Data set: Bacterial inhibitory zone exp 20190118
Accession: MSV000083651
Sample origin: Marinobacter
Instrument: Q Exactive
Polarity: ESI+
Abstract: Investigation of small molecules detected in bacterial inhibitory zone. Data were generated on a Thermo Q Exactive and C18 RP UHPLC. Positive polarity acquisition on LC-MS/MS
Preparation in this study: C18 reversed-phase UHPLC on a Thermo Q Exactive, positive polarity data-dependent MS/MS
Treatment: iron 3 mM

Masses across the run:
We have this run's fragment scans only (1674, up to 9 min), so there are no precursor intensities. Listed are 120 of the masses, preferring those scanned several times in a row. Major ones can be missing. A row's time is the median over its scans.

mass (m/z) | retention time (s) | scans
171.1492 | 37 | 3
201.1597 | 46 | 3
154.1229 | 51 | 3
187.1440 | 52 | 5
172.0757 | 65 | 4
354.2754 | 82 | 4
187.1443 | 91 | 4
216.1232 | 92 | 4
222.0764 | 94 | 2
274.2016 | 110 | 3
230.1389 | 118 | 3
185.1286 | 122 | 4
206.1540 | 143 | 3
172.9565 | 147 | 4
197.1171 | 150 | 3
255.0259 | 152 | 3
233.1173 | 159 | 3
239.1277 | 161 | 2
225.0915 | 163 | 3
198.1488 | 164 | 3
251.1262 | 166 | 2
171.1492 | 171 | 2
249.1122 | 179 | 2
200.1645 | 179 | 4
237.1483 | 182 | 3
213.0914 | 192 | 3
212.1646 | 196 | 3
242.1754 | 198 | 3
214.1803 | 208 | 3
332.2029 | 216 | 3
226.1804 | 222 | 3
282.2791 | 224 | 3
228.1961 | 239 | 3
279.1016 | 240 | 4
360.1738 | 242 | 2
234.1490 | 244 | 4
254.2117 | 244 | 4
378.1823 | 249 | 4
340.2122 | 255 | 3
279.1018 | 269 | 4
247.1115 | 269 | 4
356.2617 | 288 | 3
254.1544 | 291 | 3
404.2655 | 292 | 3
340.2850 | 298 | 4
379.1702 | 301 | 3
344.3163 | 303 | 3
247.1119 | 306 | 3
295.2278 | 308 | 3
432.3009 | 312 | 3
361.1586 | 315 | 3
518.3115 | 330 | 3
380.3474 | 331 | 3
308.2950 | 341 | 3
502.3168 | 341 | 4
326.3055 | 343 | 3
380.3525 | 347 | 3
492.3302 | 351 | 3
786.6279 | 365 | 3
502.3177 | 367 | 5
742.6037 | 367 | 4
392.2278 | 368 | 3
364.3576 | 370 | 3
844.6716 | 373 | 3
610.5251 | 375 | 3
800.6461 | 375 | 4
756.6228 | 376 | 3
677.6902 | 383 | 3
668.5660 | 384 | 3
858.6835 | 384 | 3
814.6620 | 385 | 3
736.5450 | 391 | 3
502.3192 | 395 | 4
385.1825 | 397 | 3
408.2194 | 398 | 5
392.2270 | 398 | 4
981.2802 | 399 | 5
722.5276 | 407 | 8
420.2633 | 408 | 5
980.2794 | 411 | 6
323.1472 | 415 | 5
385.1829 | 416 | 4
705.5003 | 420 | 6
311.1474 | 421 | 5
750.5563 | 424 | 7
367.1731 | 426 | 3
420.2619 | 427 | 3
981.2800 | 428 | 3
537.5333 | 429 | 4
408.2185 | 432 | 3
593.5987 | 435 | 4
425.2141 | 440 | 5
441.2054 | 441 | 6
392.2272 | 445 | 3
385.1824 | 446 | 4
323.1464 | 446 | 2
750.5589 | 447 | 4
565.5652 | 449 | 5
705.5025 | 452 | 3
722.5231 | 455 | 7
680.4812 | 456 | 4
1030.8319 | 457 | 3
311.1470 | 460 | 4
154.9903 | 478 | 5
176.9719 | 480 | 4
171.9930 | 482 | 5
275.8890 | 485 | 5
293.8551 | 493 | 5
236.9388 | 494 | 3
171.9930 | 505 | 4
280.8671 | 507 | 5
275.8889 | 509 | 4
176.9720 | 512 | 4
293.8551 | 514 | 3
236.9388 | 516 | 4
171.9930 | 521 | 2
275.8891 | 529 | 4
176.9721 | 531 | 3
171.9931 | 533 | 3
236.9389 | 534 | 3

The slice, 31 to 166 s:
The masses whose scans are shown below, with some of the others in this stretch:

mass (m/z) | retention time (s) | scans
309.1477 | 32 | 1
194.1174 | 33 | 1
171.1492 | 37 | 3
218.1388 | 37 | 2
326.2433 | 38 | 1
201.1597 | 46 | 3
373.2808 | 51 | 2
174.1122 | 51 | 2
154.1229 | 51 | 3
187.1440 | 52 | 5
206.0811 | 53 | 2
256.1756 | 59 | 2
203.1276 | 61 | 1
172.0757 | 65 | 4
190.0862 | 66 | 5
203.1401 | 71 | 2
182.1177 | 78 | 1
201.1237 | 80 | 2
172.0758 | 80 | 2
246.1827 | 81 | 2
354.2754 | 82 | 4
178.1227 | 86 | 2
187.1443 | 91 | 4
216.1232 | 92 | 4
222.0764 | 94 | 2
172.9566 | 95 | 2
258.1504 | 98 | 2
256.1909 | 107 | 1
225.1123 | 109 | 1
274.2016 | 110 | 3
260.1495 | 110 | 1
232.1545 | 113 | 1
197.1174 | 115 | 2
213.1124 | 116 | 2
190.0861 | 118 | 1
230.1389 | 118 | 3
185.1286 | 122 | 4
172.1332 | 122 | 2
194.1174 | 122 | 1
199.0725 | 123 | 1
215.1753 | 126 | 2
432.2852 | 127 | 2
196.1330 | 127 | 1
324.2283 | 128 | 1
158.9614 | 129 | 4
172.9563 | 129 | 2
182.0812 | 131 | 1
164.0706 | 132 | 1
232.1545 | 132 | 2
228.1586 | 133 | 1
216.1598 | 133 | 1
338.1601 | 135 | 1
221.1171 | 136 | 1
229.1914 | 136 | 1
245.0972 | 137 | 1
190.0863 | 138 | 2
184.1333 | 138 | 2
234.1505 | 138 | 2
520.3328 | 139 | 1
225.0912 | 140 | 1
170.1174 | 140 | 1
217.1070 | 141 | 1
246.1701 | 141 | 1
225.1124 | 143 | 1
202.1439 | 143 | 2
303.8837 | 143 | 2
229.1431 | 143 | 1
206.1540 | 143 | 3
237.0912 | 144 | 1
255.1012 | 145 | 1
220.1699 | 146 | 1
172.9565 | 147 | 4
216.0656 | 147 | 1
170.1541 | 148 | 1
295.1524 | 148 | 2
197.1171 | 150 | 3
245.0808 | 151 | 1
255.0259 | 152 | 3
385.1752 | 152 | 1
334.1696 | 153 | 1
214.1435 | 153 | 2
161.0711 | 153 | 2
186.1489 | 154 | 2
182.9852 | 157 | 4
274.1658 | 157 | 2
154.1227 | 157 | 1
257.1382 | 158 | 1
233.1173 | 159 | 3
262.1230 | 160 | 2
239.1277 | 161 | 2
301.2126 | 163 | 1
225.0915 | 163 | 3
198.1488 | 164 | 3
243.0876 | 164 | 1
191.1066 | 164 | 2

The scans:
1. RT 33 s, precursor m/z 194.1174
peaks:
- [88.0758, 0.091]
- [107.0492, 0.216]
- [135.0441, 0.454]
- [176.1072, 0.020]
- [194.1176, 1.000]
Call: Likely formula C11H15NO2 ([M+H]+, ion C11H16NO2+). (p = 0.95).
Fragment ions:
- 88.0758: C4H10NO+ (C7H6O lost)
- 107.0492: C7H7O+ (C4H9NO lost)
- 135.0441: C8H7O2+ (C3H9N lost)
- 176.1072: C11H14NO+ (H2O lost)
- 194.1176: C11H16NO2+ precursor

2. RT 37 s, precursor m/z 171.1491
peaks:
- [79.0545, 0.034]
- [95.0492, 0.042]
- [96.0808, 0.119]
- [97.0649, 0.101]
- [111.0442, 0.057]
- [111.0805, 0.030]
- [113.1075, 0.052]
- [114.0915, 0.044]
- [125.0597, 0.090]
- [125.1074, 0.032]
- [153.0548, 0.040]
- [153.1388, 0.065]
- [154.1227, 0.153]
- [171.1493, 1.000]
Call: Likely formula C9H18N2O ([M+H]+, ion C9H19N2O+). (p = 0.87).
Fragment ions:
- 79.0545: C6H7+
- 96.0808: C6H10N+ (C3H9NO lost)
- 97.0649: C6H9O+ (C3H10N2 lost)
- 111.0805: C7H11O+ (C2H8N2 lost)
- 113.1075: C6H13N2+ (C3H6O lost)
- 114.0915: C6H12NO+ (C3H7N lost)
- 125.1074: C7H13N2+ (C2H6O lost)
- 153.1388: C9H17N2+ (H2O lost)
- 154.1227: C9H16NO+ (NH3 lost)
- 171.1493: C9H19N2O+ precursor

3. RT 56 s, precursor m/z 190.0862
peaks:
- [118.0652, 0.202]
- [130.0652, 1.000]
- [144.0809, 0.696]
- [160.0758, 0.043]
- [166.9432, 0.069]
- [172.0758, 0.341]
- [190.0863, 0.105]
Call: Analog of Indolelactic acid (O=C(O)C(O)Cc1c[nH]c2ccccc12); mass difference -15.9949, -O. Formula C11H11NO2, [M+H]+. The scaffold is a hypothesis.
Fragment ions:
- 118.0652: C8H8N+ (C3H4O2 lost)
- 130.0652: C9H8N+ (C2H4O2 lost)
- 144.0809: C10H10N+ (CH2O2 lost)
- 160.0758: C10H10NO+ (CH2O lost)
- 172.0758: C11H10NO+ (H2O lost)
- 190.0863: C11H12NO2+ precursor

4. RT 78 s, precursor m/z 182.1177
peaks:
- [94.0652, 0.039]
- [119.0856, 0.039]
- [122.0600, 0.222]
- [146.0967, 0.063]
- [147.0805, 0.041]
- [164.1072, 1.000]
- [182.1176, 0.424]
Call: Likely formula C10H15NO2 ([M+H]+, ion C10H16NO2+). (p = 0.87).
Fragment ions:
- 122.0600: C7H8NO+ (C3H8O lost)
- 146.0967: C10H12N+ (2 H2O lost)
- 147.0805: C10H11O+ (H2O + NH3 lost)
- 164.1072: C10H14NO+ (H2O lost)
- 182.1176: C10H16NO2+ precursor

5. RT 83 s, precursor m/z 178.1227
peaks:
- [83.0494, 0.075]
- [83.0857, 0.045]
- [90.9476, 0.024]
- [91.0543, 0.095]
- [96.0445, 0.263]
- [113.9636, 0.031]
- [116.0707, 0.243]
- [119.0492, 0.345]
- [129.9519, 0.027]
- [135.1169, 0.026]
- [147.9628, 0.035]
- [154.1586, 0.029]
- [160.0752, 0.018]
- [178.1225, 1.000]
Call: Ion formula C11H16NO+; adduct and structure open. (p = 0.93).
Fragment ions:
- 83.0494: C5H7O+ (C6H9N lost)
- 83.0857: C6H11+ (C5H5NO lost)
- 91.0543: C7H7+ (C4H9NO lost)
- 96.0445: C5H6NO+ (C6H10 lost)
- 119.0492: C8H7O+ (C3H9N lost)
- 135.1169: C10H15+ (HNCO lost)
- 178.1225: C11H16NO+ precursor

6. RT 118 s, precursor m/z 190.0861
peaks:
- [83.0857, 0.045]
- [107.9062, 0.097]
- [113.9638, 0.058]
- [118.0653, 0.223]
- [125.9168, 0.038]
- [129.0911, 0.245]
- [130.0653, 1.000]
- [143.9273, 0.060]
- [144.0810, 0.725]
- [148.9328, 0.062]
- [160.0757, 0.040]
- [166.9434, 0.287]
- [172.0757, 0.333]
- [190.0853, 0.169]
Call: Likely formula C11H11NO2 ([M+H]+, ion C11H12NO2+). (p = 0.87). Class: Indoles and derivatives.
Fragment ions:
- 118.0653: C8H8N+ (C3H4O2 lost)
- 130.0653: C9H8N+ (C2H4O2 lost)
- 144.0810: C10H10N+ (CH2O2 lost)
- 172.0757: C11H10NO+ (H2O lost)
- 190.0853: C11H12NO2+ precursor
Structure candidates for C11H11NO2 [M+H]+, most likely first:
- 2-hydroxy-3-(1H-indol-3-yl)propanal, O=CC(O)Cc1c[nH]c2ccccc12: 0.25
- 2-hydroxy-3-(1H-indol-2-yl)propanal, O=CC(O)Cc1cc2ccccc2[nH]1: 0.05
- not listed: 0.70

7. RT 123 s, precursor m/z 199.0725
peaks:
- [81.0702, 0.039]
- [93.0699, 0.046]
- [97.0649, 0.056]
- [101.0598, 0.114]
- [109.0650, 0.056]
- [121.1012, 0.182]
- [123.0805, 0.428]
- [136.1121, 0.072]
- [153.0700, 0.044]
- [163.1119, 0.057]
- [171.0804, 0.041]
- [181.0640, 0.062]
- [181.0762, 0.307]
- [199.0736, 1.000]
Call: Ion formula C11H12NaO2+; adduct and structure open. This ion alone may not settle the call.

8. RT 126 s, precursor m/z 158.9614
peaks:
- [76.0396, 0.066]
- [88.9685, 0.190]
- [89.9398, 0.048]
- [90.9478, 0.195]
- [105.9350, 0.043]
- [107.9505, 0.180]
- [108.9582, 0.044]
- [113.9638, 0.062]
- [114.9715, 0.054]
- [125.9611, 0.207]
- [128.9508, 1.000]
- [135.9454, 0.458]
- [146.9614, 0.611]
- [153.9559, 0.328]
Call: Likely salt cluster ion. (p = 0.80)

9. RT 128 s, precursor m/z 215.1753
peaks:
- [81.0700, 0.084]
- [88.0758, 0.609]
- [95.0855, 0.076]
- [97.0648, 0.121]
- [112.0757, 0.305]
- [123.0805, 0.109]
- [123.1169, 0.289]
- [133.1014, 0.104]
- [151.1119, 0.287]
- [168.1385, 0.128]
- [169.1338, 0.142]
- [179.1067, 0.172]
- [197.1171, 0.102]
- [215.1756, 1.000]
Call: Likely formula C11H22N2O2 ([M+H]+, ion C11H23N2O2+). (p = 0.86).
Fragment ions:
- 81.0700: C6H9+ (C5H14N2O2 lost)
- 88.0758: C4H10NO+ (C7H13NO lost)
- 95.0855: C7H11+ (C4H12N2O2 lost)
- 97.0648: C6H9O+ (C5H14N2O lost)
- 112.0757: C6H10NO+ (C5H13NO lost)
- 123.1169: C9H15+ (C2H8N2O2 lost)
- 133.1014: C10H13+
- 151.1119: C10H15O+
- 168.1385: C10H18NO+ (CH5NO lost)
- 169.1338: C9H17N2O+ (C2H6O lost)
- 215.1756: C11H23N2O2+ precursor

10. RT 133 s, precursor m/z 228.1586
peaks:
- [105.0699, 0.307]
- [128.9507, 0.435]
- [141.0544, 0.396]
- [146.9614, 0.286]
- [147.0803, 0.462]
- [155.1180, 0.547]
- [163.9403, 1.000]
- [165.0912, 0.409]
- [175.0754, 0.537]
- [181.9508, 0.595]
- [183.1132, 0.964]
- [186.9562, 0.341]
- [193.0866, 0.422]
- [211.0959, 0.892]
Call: Ion formula probably C12H22NO3+. The call may need more than this one scan. Much of the strong signal is not assigned to this ion.

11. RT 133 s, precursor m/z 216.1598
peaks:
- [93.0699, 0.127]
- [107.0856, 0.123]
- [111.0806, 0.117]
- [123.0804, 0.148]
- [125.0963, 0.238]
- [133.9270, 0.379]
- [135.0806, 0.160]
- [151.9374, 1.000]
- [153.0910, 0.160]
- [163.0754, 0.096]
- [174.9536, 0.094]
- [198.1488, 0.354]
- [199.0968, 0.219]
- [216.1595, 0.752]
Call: Ion formula C11H22NO3+; adduct and structure open.

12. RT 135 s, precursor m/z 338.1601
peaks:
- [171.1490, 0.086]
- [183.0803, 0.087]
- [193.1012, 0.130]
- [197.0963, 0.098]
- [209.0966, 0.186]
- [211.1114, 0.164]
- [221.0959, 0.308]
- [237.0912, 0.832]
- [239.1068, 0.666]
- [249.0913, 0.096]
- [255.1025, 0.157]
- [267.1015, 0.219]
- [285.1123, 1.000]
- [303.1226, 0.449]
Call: Likely formula C17H20O6 ([M+NH4]+, ion C17H24NO6+). (p = 0.84).
Fragment ions:
- 183.0803: C13H11O+
- 193.1012: C15H13+
- 197.0963: C14H13O+
- 209.0966: C15H13O+
- 211.1114: C15H15O+
- 221.0959: C16H13O+
- 237.0912: C16H13O2+
- 239.1068: C16H15O2+
- 249.0913: C17H13O2+
- 255.1025: C16H15O3+
- 267.1015: C17H15O3+
- 285.1123: C17H17O4+ (2 H2O + NH3 lost)
- 303.1226: C17H19O5+ (H2O + NH3 lost)

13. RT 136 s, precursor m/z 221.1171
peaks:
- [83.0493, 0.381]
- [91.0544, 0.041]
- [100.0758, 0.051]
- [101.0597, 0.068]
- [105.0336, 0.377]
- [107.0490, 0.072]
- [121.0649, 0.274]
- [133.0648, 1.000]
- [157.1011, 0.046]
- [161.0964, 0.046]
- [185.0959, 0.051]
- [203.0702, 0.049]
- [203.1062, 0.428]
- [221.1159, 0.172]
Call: Ion formula C13H17O3+; adduct and structure open. (p = 1.00).
Fragment ions:
- 83.0493: C5H7O+ (C8H10O2 lost)
- 91.0544: C7H7+ (C6H10O3 lost)
- 101.0597: C5H9O2+ (C8H8O lost)
- 105.0336: C7H5O+ (C6H12O2 lost)
- 107.0490: C7H7O+ (C6H10O2 lost)
- 121.0649: C8H9O+ (C5H8O2 lost)
- 133.0648: C9H9O+ (C4H8O2 lost)
- 157.1011: C12H13+ (CH2O2 + H2O lost)
- 161.0964: C11H13O+ (C2H4O2 lost)
- 185.0959: C13H13O+ (2 H2O lost)
- 203.1062: C13H15O2+ (H2O lost)
- 221.1159: C13H17O3+ precursor

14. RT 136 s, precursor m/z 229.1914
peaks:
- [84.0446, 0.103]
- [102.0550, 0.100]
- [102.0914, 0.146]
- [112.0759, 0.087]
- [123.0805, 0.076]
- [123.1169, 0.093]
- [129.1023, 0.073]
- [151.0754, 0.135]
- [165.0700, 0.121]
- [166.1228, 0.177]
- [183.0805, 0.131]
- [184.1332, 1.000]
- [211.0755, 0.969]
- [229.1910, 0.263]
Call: Ion formula probably C12H25N2O2+. (p = 0.56).
Fragment ions:
- 84.0446: C4H6NO+ (C8H19NO lost)
- 102.0550: C4H8NO2+ (C8H17N lost)
- 102.0914: C5H12NO+ (C7H13NO lost)
- 112.0759: C6H10NO+ (C6H15NO lost)
- 123.1169: C9H15+ (C3H10N2O2 lost)
- 129.1023: C6H13N2O+ (C6H12O lost)
- 166.1228: C10H16NO+
- 184.1332: C10H18NO2+ (C2H7N lost)
- 229.1910: C12H25N2O2+ precursor

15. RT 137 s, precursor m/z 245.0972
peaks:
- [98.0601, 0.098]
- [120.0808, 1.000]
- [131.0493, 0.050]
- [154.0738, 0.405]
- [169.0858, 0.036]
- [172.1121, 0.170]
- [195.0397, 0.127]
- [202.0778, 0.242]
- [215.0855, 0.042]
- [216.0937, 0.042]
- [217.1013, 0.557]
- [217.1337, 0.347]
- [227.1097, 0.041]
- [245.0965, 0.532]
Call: Neutral losses: CO to 217.1013. By mass alone: 172.1121 C12H14N+, 120.0808 C8H10N+. No formula scored well. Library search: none.

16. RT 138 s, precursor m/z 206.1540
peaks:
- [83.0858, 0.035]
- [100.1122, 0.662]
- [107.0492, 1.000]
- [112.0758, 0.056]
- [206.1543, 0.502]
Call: Likely formula C13H19NO ([M+H]+, ion C13H20NO+). (p = 0.98). Class: Phenols.
Fragment ions:
- 100.1122: C6H14N+ (C7H6O lost)
- 107.0492: C7H7O+ (C6H13N lost)
- 112.0758: C6H10NO+ (C7H10 lost)
- 206.1543: C13H20NO+ precursor
Structure candidates for C13H19NO [M+H]+, most likely first:
- 2-[(cyclohexylamino)methyl]phenol, Oc1ccccc1CNC1CCCCC1: 0.46
- not listed: 0.54

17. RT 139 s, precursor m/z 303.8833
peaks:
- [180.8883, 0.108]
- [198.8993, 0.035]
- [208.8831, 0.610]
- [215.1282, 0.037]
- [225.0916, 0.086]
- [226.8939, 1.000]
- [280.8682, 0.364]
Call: Likely inorganic or metal-containing ion. (p = 0.80)

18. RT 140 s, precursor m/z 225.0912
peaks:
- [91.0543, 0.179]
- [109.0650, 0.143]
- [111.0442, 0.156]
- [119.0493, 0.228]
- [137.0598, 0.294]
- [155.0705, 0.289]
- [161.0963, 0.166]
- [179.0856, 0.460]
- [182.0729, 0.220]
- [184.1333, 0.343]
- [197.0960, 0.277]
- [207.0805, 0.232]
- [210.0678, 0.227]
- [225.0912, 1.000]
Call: Ion formula C15H13O2+; adduct and structure open. (p = 1.00).
Fragment ions:
- 91.0543: C7H7+ (C8H6O2 lost)
- 109.0650: C7H9O+ (C8H4O lost)
- 111.0442: C6H7O2+ (C9H6 lost)
- 119.0493: C8H7O+ (C7H6O lost)
- 137.0598: C8H9O2+ (C7H4 lost)
- 179.0856: C14H11+ (CH2O2 lost)
- 182.0729: C13H10O+•
- 197.0960: C14H13O+ (CO lost)
- 207.0805: C15H11O+ (H2O lost)
- 210.0678: C14H10O2+•
- 225.0912: C15H13O2+ precursor

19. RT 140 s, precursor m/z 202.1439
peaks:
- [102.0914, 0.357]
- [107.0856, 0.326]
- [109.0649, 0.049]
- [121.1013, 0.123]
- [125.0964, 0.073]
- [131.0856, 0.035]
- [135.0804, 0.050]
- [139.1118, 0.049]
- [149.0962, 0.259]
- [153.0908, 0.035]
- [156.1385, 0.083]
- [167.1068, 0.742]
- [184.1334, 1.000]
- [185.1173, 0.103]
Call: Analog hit: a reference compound | NCC1(CC(=O)O)CC2CCC2C1 | [M+H]+ | delta +18.0106 | +H2O. Ion formula C10H20NO3+. The scaffold is a hypothesis.
Fragment ions:
- 107.0856: C8H11+
- 109.0649: C7H9O+
- 121.1013: C9H13+
- 125.0964: C8H13O+ (C2H7NO2 lost)
- 131.0856: C10H11+
- 139.1118: C9H15O+ (CH5NO2 lost)
- 149.0962: C10H13O+ (2 H2O + NH3 lost)
- 167.1068: C10H15O2+ (H2O + NH3 lost)
- 184.1334: C10H18NO2+ (H2O lost)
- 185.1173: C10H17O3+ (NH3 lost)

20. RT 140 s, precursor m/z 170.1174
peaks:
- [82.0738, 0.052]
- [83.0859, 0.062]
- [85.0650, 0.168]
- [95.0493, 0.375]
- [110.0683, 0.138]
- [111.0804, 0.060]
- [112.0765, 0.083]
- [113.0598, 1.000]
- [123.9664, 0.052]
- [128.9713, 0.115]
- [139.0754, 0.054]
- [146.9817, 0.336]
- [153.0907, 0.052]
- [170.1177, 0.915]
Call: Ion formula C9H16NO2+; adduct and structure open. (p = 0.99).
Fragment ions:
- 83.0859: C6H11+ (C3H5NO2 lost)
- 85.0650: C5H9O+ (C4H7NO lost)
- 95.0493: C6H7O+ (C3H9NO lost)
- 111.0804: C7H11O+ (C2H5NO lost)
- 112.0765: C6H10NO+ (C3H6O lost)
- 113.0598: C6H9O2+ (C3H7N lost)
- 139.0754: C8H11O2+ (CH5N lost)
- 153.0907: C9H13O2+ (NH3 lost)
- 170.1177: C9H16NO2+ precursor

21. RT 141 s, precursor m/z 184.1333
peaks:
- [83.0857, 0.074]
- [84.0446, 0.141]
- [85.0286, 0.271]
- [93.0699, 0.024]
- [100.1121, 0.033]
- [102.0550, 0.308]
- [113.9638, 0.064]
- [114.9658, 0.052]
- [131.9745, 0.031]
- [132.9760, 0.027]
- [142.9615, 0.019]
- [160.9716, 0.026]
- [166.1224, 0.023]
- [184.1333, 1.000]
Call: Likely formula C10H17NO2 ([M+H]+, ion C10H18NO2+). (p = 0.86).
Fragment ions:
- 83.0857: C6H11+ (C4H7NO2 lost)
- 84.0446: C4H6NO+ (C6H12O lost)
- 85.0286: C4H5O2+ (C6H13N lost)
- 93.0699: C7H9+ (C3H9NO2 lost)
- 100.1121: C6H14N+ (C4H4O2 lost)
- 102.0550: C4H8NO2+ (C6H10 lost)
- 166.1224: C10H16NO+ (H2O lost)
- 184.1333: C10H18NO2+ precursor

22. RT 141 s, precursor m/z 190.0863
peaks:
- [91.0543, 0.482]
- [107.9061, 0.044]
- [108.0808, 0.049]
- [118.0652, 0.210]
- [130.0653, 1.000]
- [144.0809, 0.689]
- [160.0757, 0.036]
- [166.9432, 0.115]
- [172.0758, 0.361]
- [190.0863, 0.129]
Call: Likely formula C11H11NO2 ([M+H]+, ion C11H12NO2+). (p = 0.88). Class: Indoles and derivatives.
Fragment ions:
- 91.0543: C7H7+ (C4H5NO2 lost)
- 108.0808: C7H10N+ (C4H2O2 lost)
- 118.0652: C8H8N+ (C3H4O2 lost)
- 130.0653: C9H8N+ (C2H4O2 lost)
- 144.0809: C10H10N+ (CH2O2 lost)
- 172.0758: C11H10NO+ (H2O lost)
- 190.0863: C11H12NO2+ precursor
Structure candidates for C11H11NO2 [M+H]+, most likely first:
- 2-hydroxy-3-(1H-indol-3-yl)propanal, O=CC(O)Cc1c[nH]c2ccccc12: 0.25
- 2-hydroxy-3-(1H-indol-2-yl)propanal, O=CC(O)Cc1cc2ccccc2[nH]1: 0.05
- not listed: 0.70

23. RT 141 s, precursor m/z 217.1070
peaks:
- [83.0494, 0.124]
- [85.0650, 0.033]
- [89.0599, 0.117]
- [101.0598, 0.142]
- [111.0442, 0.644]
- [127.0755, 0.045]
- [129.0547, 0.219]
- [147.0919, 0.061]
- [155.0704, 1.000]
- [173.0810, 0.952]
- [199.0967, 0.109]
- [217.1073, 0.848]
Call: Ion formula C10H17O5+; adduct and structure open. (p = 0.99).
Fragment ions:
- 83.0494: C5H7O+ (C5H10O4 lost)
- 89.0599: C4H9O2+ (C6H8O3 lost)
- 101.0598: C5H9O2+ (C5H8O3 lost)
- 111.0442: C6H7O2+ (C4H10O3 lost)
- 127.0755: C7H11O2+ (C3H6O3 lost)
- 129.0547: C6H9O3+ (C4H8O2 lost)
- 155.0704: C8H11O3+ (C2H6O2 lost)
- 173.0810: C8H13O4+ (C2H4O lost)
- 199.0967: C10H15O4+ (H2O lost)
- 217.1073: C10H17O5+ precursor

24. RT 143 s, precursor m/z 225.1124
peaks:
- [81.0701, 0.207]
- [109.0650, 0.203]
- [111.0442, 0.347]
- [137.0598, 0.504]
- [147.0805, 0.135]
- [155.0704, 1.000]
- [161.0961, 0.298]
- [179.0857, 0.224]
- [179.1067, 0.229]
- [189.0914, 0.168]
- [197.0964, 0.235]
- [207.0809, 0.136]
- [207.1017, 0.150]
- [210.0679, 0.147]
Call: Likely formula C12H16O4 ([M+H]+, ion C12H17O4+). (p = 0.85).
Fragment ions:
- 81.0701: C6H9+ (C6H8O4 lost)
- 109.0650: C7H9O+ (C5H8O3 lost)
- 111.0442: C6H7O2+ (C6H10O2 lost)
- 137.0598: C8H9O2+ (C4H8O2 lost)
- 147.0805: C10H11O+ (C2H6O3 lost)
- 155.0704: C8H11O3+ (C4H6O lost)
- 161.0961: C11H13O+ (CH2O2 + H2O lost)
- 179.1067: C11H15O2+ (CH2O2 lost)
- 189.0914: C12H13O2+ (2 H2O lost)
- 207.1017: C12H15O3+ (H2O lost)

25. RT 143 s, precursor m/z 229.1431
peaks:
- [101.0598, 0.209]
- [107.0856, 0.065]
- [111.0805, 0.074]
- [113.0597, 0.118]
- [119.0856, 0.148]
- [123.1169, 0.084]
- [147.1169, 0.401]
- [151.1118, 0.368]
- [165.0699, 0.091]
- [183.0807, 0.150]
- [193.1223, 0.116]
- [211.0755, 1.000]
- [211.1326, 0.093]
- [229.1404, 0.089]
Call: Likely formula C12H20O4 ([M+H]+, ion C12H21O4+). This scan alone may not settle the call. (p = 0.92).
Fragment ions:
- 101.0598: C5H9O2+ (C7H12O2 lost)
- 107.0856: C8H11+ (C4H10O4 lost)
- 111.0805: C7H11O+ (C5H10O3 lost)
- 113.0597: C6H9O2+ (C6H12O2 lost)
- 119.0856: C9H11+
- 123.1169: C9H15+ (C3H6O4 lost)
- 147.1169: C11H15+
- 151.1118: C10H15O+ (C2H6O3 lost)
- 193.1223: C12H17O2+ (2 H2O lost)
- 211.1326: C12H19O3+ (H2O lost)

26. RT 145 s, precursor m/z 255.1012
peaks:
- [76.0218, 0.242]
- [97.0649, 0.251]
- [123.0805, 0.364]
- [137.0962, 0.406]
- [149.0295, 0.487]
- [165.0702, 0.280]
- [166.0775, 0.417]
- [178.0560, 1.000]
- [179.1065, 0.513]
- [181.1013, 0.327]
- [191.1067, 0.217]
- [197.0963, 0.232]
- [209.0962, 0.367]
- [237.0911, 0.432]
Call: Ion formula C16H15O3+; adduct and structure open. May be an in-source fragment. (p = 0.99).
Fragment ions:
- 97.0649: C6H9O+ (C10H6O2 lost)
- 165.0702: C13H9+ (C3H6O3 lost)
- 166.0775: C13H10+•
- 181.1013: C14H13+ (C2H2O3 lost)
- 197.0963: C14H13O+ (C2H2O2 lost)
- 209.0962: C15H13O+ (CH2O2 lost)
- 237.0911: C16H13O2+ (H2O lost)

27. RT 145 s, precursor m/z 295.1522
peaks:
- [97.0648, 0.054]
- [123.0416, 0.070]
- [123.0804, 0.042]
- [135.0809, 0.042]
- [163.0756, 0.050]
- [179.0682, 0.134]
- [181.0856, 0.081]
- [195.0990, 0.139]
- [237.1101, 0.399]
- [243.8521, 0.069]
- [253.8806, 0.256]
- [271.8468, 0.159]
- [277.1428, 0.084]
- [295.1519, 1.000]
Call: Ion formula probably C14H24NaO5+. This ion alone may not settle the call. (p = 0.70).
Fragment ions:
- 97.0648: C6H9O+ (C8H15NaO4 lost)
- 123.0416: C5H8NaO2+ (C9H16O3 lost)
- 135.0809: C9H11O+
- 179.0682: C8H12NaO3+ (C6H12O2 lost)
- 181.0856: C10H13O3+
- 195.0990: C9H16NaO3+ (C5H8O2 lost)
- 237.1101: C11H18NaO4+ (C3H6O lost)
- 277.1428: C14H22NaO4+ (H2O lost)
- 295.1519: C14H24NaO5+ precursor

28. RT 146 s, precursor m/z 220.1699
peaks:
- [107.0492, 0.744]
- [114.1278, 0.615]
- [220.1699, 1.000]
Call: [M+H]+ of C14H21NO; best candidate, uncertain: 2-[[cyclohexyl(methyl)amino]methyl]phenol, CN(Cc1ccccc1O)C1CCCCC1. (p = 0.60).
Fragment ions:
- 107.0492: C7H7O+ (C7H15N lost)
- 114.1278: C7H16N+ (C7H6O lost)
- 220.1699: C14H22NO+ precursor
Structure candidates for C14H21NO [M+H]+, most likely first:
- 2-[[cyclohexyl(methyl)amino]methyl]phenol, CN(Cc1ccccc1O)C1CCCCC1: 0.60
- not listed: 0.40

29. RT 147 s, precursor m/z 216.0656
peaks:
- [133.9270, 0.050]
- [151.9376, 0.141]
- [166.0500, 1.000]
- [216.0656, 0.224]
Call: Candidate ion formulas, none certain: C12H10NO3+, score 0.83. The first would be C12H9NO3 as [M+H]+. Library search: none.

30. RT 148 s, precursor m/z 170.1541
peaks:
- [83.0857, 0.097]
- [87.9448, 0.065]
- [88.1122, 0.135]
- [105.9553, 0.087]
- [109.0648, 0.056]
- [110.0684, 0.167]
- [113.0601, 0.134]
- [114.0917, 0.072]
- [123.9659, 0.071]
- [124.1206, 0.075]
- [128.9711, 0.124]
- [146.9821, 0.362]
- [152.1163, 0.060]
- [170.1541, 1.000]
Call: Ion formula probably C10H20NO+.

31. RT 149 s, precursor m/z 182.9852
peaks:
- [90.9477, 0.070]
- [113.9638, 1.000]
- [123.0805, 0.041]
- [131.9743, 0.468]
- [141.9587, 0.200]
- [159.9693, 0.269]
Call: Likely inorganic or metal-containing ion. (p = 0.80)

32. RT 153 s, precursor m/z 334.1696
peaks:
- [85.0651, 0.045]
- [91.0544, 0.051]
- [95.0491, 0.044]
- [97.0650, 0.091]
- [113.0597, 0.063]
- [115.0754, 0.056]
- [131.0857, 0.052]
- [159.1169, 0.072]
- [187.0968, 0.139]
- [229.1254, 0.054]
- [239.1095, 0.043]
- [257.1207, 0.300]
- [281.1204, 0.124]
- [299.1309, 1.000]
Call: By mass alone: 159.1169 C12H15+, 131.0857 C10H11+, 97.0650 C6H9O+, 91.0544 C7H7+. Candidate ion formulas, none certain: C15H28NO5S+, score 0.34. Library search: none.

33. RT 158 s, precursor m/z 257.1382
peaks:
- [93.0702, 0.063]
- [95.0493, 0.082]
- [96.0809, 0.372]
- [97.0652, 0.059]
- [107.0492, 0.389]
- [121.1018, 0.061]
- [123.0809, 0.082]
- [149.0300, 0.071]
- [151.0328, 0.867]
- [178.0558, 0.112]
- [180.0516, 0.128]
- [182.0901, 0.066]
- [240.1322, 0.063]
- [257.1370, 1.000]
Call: Ion formula C13H21O5+; adduct and structure open. This ion alone may not settle the call.

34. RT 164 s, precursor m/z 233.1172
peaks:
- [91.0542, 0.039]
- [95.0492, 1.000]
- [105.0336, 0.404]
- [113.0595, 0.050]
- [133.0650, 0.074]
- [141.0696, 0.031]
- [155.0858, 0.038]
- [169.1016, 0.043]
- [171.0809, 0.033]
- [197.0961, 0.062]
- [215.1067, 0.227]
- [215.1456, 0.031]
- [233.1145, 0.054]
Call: Ion formula C14H17O3+; adduct and structure open. (p = 1.00). Class: Organooxygen compounds.
Fragment ions:
- 95.0492: C6H7O+ (C8H10O2 lost)
- 105.0336: C7H5O+ (C7H12O2 lost)
- 113.0595: C6H9O2+ (C8H8O lost)
- 133.0650: C9H9O+ (C5H8O2 lost)
- 169.1016: C13H13+ (CH2O2 + H2O lost)
- 197.0961: C14H13O+ (2 H2O lost)
- 215.1067: C14H15O2+ (H2O lost)

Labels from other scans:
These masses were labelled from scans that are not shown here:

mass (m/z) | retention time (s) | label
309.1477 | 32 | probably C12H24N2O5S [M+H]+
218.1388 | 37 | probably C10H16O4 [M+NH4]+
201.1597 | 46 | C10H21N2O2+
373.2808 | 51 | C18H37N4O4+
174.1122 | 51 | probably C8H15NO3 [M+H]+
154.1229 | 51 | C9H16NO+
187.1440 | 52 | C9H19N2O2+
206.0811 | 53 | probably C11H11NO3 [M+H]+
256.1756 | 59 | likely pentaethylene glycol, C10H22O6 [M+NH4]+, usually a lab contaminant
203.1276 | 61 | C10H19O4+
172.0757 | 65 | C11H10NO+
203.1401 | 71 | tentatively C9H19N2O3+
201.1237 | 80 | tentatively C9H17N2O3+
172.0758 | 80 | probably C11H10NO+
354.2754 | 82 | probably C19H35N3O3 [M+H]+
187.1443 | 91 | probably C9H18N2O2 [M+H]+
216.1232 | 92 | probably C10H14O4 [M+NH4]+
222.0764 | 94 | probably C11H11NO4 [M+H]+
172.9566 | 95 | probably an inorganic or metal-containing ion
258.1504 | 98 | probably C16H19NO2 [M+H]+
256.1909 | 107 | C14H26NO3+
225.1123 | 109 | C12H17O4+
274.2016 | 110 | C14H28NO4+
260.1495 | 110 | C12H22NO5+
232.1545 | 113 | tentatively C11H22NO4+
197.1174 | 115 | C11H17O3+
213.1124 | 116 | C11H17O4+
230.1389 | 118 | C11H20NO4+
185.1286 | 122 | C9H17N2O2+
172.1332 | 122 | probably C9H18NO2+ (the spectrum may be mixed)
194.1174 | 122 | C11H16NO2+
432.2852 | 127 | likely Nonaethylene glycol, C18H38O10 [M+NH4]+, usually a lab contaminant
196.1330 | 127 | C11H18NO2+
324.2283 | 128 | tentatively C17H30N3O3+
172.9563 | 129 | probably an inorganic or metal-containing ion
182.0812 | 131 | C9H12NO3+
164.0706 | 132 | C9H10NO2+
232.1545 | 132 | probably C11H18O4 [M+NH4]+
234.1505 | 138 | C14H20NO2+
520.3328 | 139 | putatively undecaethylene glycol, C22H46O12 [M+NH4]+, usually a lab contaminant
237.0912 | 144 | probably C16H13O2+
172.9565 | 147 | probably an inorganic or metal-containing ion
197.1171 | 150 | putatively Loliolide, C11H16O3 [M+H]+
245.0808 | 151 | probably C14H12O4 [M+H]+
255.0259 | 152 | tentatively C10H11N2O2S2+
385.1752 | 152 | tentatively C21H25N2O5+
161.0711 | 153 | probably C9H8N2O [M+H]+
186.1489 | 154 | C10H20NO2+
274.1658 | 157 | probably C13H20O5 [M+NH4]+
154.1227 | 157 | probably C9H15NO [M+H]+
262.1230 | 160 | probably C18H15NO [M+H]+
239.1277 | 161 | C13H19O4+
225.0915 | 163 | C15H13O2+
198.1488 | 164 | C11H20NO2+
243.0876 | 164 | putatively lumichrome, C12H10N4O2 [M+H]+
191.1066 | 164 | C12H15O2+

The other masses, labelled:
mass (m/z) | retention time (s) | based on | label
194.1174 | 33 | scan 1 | probably C11H15NO2 [M+H]+
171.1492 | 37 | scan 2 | probably C9H18N2O [M+H]+
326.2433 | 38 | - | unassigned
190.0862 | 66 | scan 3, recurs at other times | probably C11H11NO2 [M+H]+ (perhaps background, or a peak's tail)
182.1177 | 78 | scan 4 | probably C10H15NO2 [M+H]+
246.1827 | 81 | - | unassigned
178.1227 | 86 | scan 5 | C11H16NO+
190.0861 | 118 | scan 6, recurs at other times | probably C11H11NO2 [M+H]+ (perhaps background, or a peak's tail)
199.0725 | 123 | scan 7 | probably C11H12NaO2+
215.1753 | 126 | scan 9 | probably C11H22N2O2 [M+H]+
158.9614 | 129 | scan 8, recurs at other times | probably a salt cluster ion (perhaps background, or a peak's tail)
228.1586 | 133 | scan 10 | tentatively C12H22NO3+ (the spectrum may be mixed)
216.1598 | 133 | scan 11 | probably C11H22NO3+
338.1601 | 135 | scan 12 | probably C17H20O6 [M+NH4]+
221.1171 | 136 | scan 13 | C13H17O3+
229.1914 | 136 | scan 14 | tentatively C12H25N2O2+
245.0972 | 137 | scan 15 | unassigned
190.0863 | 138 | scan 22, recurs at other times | probably C11H11NO2 [M+H]+ (perhaps background, or a peak's tail)
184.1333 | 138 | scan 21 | probably C10H17NO2 [M+H]+
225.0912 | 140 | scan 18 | C15H13O2+
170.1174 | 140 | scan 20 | C9H16NO2+
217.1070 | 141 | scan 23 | C10H17O5+
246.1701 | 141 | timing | probably [M+NH4]+ of the molecule that gives 229.1431 (C12H20O4)
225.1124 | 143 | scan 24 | probably C12H16O4 [M+H]+
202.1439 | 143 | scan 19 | C10H20NO3+
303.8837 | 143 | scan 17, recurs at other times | probably an inorganic or metal-containing ion (perhaps background, or a peak's tail)
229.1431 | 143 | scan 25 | probably C12H20O4 [M+H]+
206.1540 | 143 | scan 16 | probably C13H19NO [M+H]+
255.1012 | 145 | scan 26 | C16H15O3+
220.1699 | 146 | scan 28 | tentatively 2-[[cyclohexyl(methyl)amino]methyl]phenol, C14H21NO [M+H]+
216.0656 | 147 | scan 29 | unassigned
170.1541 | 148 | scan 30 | tentatively C10H20NO+
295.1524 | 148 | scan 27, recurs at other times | tentatively C14H24NaO5+ (perhaps background, or a peak's tail)
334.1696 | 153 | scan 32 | unassigned
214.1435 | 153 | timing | probably [M+NH4]+ of the molecule that gives 197.1171 (putatively Loliolide)
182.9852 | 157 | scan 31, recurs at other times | probably an inorganic or metal-containing ion (perhaps background, or a peak's tail)
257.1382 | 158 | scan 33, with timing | probably [M+H]+ of the molecule that gives 274.1658 (C13H20O5)
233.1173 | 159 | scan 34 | C14H17O3+
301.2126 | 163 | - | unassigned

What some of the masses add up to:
- At 143 s, 2 masses probably come from one molecule, C12H20O4: 229.1431 [M+H]+ and 246.1701 [M+NH4]+.
- At 150 s, 2 masses probably come from one molecule, putatively Loliolide (C11H16O3): 197.1171 [M+H]+ and 214.1435 [M+NH4]+.
- At 157 s, 2 masses probably come from one molecule, C13H20O5: 274.1658 [M+NH4]+ and 257.1382 [M+H]+.